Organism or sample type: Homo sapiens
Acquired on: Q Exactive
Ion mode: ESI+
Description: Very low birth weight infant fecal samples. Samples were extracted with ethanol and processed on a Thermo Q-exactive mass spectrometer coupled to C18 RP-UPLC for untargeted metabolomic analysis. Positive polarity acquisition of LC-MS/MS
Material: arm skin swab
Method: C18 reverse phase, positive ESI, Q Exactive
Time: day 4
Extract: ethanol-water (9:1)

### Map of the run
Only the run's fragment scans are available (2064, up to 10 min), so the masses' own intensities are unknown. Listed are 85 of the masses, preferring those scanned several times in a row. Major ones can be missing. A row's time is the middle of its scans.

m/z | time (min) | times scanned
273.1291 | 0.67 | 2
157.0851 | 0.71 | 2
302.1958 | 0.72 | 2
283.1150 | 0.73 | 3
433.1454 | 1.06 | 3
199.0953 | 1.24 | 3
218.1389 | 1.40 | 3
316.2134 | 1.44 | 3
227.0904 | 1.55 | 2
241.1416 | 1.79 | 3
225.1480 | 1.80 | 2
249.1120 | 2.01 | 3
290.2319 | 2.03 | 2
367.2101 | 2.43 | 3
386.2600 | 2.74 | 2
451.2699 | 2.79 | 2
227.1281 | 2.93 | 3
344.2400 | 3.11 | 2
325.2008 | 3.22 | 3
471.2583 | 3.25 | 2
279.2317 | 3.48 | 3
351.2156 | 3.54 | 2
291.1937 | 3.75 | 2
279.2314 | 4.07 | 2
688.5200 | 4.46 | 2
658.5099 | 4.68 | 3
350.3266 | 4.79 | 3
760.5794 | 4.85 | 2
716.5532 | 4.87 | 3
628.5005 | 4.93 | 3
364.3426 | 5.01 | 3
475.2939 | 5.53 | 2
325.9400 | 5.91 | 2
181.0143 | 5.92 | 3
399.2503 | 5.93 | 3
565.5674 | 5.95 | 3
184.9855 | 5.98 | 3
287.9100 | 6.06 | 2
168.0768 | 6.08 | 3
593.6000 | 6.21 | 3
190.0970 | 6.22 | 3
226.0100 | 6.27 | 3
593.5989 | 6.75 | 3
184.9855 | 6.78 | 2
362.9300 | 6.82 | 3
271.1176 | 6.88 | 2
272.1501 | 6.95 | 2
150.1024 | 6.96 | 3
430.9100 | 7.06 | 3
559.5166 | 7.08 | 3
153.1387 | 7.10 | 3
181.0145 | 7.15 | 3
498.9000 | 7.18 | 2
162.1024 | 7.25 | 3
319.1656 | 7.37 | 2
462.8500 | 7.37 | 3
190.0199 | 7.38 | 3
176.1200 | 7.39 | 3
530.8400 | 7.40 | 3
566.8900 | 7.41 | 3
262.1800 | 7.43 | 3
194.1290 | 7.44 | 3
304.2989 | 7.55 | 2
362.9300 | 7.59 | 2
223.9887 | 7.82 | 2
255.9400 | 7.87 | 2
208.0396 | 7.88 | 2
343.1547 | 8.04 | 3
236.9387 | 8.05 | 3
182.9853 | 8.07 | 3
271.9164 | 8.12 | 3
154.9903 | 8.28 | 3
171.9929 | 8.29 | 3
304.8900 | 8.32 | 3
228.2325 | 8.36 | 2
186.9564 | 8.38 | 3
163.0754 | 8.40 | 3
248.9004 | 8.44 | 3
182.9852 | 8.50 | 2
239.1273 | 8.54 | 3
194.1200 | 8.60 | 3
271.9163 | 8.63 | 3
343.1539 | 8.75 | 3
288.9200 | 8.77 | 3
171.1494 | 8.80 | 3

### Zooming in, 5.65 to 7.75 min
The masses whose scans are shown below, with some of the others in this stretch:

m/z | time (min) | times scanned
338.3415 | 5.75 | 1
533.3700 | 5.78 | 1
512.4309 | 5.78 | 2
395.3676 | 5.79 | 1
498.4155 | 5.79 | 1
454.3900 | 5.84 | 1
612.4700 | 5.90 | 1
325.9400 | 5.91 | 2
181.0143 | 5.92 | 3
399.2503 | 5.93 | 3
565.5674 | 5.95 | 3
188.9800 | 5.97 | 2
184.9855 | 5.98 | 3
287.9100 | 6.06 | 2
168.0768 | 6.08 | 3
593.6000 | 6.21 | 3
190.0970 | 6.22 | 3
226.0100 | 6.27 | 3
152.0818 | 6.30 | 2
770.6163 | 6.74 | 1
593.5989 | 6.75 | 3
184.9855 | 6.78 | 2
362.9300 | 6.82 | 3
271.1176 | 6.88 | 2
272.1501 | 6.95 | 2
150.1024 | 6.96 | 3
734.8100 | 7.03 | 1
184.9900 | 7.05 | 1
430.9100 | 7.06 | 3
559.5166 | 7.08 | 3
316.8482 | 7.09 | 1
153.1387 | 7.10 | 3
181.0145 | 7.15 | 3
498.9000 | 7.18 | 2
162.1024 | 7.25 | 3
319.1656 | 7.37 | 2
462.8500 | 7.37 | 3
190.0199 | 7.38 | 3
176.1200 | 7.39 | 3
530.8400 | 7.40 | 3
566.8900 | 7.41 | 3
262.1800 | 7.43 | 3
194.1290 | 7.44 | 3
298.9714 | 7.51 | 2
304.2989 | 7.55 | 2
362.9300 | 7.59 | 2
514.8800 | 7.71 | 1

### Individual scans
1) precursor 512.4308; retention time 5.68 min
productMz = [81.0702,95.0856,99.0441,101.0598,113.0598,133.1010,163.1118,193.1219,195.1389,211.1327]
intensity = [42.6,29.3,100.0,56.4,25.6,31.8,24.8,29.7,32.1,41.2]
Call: Likely formula C30H54O5 ([M+NH4]+, ion C30H58NO5+). A better scan would help confirm this.
Assigned peaks: 81.0702 C6H9+ | 95.0856 C7H11+ | 99.0441 C5H7O2+ | 101.0598 C5H9O2+ | 113.0598 C6H9O2+ | 133.1010 C10H13+ | 163.1118 C11H15O+ | 193.1219 C12H17O2+ | 195.1389 C12H19O2+ | 211.1327 C12H19O3+

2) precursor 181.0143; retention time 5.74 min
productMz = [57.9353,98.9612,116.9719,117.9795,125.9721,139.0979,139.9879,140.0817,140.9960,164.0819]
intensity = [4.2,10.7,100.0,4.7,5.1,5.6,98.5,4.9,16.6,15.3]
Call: Probably not a sample metabolite as such: nickel adduct ion, NiC6H9N3+.

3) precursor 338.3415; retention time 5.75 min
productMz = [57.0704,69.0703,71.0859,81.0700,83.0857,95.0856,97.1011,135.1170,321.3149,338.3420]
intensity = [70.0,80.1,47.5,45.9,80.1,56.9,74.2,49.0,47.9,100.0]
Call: Likely formula C22H43NO ([M+H]+, ion C22H44NO+). Class: Fatty Acyls.
Assigned peaks: 57.0704 C4H9+ | 69.0703 C5H9+ | 71.0859 C5H11+ | 81.0700 C6H9+ | 83.0857 C6H11+ | 95.0856 C7H11+ | 97.1011 C7H13+ | 135.1170 C10H15+ | 321.3149 C22H41O+ (NH3 lost) | 338.3420 C22H44NO+ (precursor)

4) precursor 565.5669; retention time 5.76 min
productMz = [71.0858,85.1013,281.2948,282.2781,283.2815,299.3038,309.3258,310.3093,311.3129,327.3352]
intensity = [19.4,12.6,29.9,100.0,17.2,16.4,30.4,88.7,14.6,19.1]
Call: [M+H]+ of C36H72N2O2; probably N-[2-(hexadecanoylamino)ethyl]octadecanamide, CCCCCCCCCCCCCCCCCC(=O)NCCNC(=O)CCCCCCCCCCCCCCC or a near isomer.
Assigned peaks: 71.0858 C5H11+ | 85.1013 C6H13+ | 281.2948 C18H37N2+ | 282.2781 C18H36NO+ | 299.3038 C18H39N2O+ | 309.3258 C20H41N2+ | 310.3093 C20H40NO+ | 327.3352 C20H43N2O+

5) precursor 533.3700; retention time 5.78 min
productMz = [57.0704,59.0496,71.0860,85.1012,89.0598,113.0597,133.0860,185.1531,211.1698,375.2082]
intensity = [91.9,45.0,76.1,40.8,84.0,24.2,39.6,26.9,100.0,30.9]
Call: Low-mass fragments fit 89.0598 C4H9O2+, 85.1012 C6H13+, 71.0860 C5H11+, 59.0496 C3H7O+, 57.0704 C4H9+. Tentative formulas, best first: C28H53O9+, score 0.43.

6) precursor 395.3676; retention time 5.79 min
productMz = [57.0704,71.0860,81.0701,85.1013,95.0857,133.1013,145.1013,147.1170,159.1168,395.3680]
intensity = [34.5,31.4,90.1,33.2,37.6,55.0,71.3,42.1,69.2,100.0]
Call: Likely formula C29H50O2 ([M+H-2H2O]+, ion C29H47+). Class: Steroids and steroid derivatives.
Assigned peaks: 57.0704 C4H9+ | 71.0860 C5H11+ | 81.0701 C6H9+ | 85.1013 C6H13+ | 95.0857 C7H11+ | 133.1013 C10H13+ | 145.1013 C11H13+ | 147.1170 C11H15+ | 159.1168 C12H15+ | 395.3680 C29H47+ (precursor)

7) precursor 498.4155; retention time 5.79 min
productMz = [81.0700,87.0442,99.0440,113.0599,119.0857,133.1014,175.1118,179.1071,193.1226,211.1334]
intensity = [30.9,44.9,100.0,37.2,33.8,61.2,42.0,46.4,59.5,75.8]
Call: Tentative composition C29H56NO5+. This ion alone may not settle the call.
Assigned peaks: 81.0700 C6H9+ | 87.0442 C4H7O2+ | 99.0440 C5H7O2+ | 113.0599 C6H9O2+ | 119.0857 C9H11+ | 133.1014 C10H13+ | 175.1118 C12H15O+ | 179.1071 C11H15O2+ | 193.1226 C12H17O2+ | 211.1334 C12H19O3+

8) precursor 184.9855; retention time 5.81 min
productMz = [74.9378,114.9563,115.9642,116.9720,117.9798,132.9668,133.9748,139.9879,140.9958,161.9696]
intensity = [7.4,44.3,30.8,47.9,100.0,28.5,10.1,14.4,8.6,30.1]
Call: Reads as inorganic or metal-containing ion.

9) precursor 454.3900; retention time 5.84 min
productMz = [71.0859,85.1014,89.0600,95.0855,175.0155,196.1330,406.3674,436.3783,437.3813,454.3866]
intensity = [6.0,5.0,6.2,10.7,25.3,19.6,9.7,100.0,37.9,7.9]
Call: Ion formula C27H52NO4+; adduct and structure open. A better scan would help confirm this.
Assigned peaks: 71.0859 C5H11+ | 85.1014 C6H13+ | 95.0855 C7H11+ | 196.1330 C11H18NO2+ | 406.3674 C26H48NO2+ (CH4O2 lost) | 436.3783 C27H50NO3+ (H2O lost) | 454.3866 C27H52NO4+ (precursor)

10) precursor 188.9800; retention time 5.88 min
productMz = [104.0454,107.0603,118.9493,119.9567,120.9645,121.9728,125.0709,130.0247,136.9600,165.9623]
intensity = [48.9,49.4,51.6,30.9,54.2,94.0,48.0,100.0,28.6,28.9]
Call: Reads as inorganic or metal-containing ion. A better scan would help confirm this.

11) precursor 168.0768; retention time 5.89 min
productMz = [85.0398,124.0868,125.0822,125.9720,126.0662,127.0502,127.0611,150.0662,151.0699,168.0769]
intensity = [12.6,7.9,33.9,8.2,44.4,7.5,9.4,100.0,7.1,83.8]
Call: Likely formula C7H9N3O2 ([M+H]+, ion C7H10N3O2+).
Assigned peaks: 85.0398 C3H5N2O+ (C4H5NO lost) | 124.0868 C6H10N3+ (CO2 lost) | 126.0662 C5H8N3O+ (C2H2O lost) | 127.0502 C5H7N2O2+ (C2H3N lost) | 150.0662 C7H8N3O+ (H2O lost) | 168.0769 C7H10N3O2+ (precursor)

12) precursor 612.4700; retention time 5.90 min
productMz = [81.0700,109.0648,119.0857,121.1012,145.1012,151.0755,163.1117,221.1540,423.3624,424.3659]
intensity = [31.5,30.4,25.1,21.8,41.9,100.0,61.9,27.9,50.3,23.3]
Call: Low-mass fragments fit 145.1012 C11H13+, 121.1012 C9H13+, 119.0857 C9H11+, 81.0700 C6H9+.

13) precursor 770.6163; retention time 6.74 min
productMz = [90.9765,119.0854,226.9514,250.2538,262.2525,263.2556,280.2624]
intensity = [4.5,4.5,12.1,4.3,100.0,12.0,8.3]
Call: Likely the lipid HexCer 38:2;O3 (C44H83NO9, [M+H]+). A better scan would help confirm this.
Assigned peaks: 119.0854 C9H11+ | 250.2538 C17H32N+ | 262.2525 C18H32N+ | 280.2624 C18H34NO+

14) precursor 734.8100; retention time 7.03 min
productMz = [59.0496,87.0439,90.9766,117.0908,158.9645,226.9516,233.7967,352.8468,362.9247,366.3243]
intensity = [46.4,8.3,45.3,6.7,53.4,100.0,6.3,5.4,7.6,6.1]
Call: Low-mass fragments fit 87.0439 C4H7O2+, 59.0496 C3H7O+.

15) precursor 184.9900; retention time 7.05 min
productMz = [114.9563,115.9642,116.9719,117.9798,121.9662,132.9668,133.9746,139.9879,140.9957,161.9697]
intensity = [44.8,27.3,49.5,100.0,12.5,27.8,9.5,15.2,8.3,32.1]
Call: Reads as inorganic or metal-containing ion.

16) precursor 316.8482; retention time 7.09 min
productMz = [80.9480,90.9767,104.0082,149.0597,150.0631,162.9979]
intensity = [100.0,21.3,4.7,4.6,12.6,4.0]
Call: Reads as inorganic or metal-containing ion.

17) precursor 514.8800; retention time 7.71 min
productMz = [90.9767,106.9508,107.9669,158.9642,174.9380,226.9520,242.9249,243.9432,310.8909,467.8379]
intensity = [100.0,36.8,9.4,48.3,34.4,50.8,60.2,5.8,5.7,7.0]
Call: Reads as inorganic or metal-containing ion.

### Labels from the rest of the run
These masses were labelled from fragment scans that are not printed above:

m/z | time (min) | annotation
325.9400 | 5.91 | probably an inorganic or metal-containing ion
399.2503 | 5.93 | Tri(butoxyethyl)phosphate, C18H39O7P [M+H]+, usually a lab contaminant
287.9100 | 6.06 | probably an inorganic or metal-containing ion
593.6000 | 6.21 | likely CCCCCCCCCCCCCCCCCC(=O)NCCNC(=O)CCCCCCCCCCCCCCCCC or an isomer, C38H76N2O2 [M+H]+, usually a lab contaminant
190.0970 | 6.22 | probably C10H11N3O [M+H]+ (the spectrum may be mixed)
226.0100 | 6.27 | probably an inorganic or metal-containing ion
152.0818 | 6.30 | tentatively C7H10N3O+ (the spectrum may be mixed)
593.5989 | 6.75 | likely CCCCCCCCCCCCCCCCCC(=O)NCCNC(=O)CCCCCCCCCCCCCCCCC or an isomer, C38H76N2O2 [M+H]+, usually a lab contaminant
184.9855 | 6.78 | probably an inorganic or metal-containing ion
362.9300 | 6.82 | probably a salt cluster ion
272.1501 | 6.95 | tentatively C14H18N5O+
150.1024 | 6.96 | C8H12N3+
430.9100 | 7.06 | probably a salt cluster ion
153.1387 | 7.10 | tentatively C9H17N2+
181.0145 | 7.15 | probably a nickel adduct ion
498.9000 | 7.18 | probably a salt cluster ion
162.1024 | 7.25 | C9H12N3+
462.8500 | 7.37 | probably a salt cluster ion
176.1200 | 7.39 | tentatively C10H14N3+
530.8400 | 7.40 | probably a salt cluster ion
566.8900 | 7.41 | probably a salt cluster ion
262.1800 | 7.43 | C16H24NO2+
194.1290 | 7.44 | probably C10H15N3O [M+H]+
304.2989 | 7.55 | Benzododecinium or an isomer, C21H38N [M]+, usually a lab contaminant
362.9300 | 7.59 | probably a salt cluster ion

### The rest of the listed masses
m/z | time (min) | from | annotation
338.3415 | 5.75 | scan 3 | probably C22H43NO [M+H]+
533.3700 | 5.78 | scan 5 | no label
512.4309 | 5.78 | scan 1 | probably C30H54O5 [M+NH4]+
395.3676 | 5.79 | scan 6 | probably C29H50O2 [M+H-2H2O]+
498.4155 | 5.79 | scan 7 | tentatively C29H56NO5+
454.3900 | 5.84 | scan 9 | probably C27H52NO4+
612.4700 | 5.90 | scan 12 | no label
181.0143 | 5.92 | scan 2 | probably a nickel adduct ion
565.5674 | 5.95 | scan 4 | likely N-[2-(hexadecanoylamino)ethyl]octadecanamide or an isomer, C36H72N2O2 [M+H]+, usually a lab contaminant
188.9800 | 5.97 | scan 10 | probably an inorganic or metal-containing ion
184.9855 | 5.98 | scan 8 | probably an inorganic or metal-containing ion
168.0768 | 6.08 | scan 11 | probably C7H9N3O2 [M+H]+
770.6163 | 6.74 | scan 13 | likely HexCer 38:2;O3, C44H83NO9 [M+H]+
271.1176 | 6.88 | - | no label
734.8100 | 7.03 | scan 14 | no label
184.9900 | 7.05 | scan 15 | probably an inorganic or metal-containing ion
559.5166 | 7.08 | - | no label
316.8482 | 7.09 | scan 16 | probably an inorganic or metal-containing ion
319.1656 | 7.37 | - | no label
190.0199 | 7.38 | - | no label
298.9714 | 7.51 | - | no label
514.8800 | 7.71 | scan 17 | probably an inorganic or metal-containing ion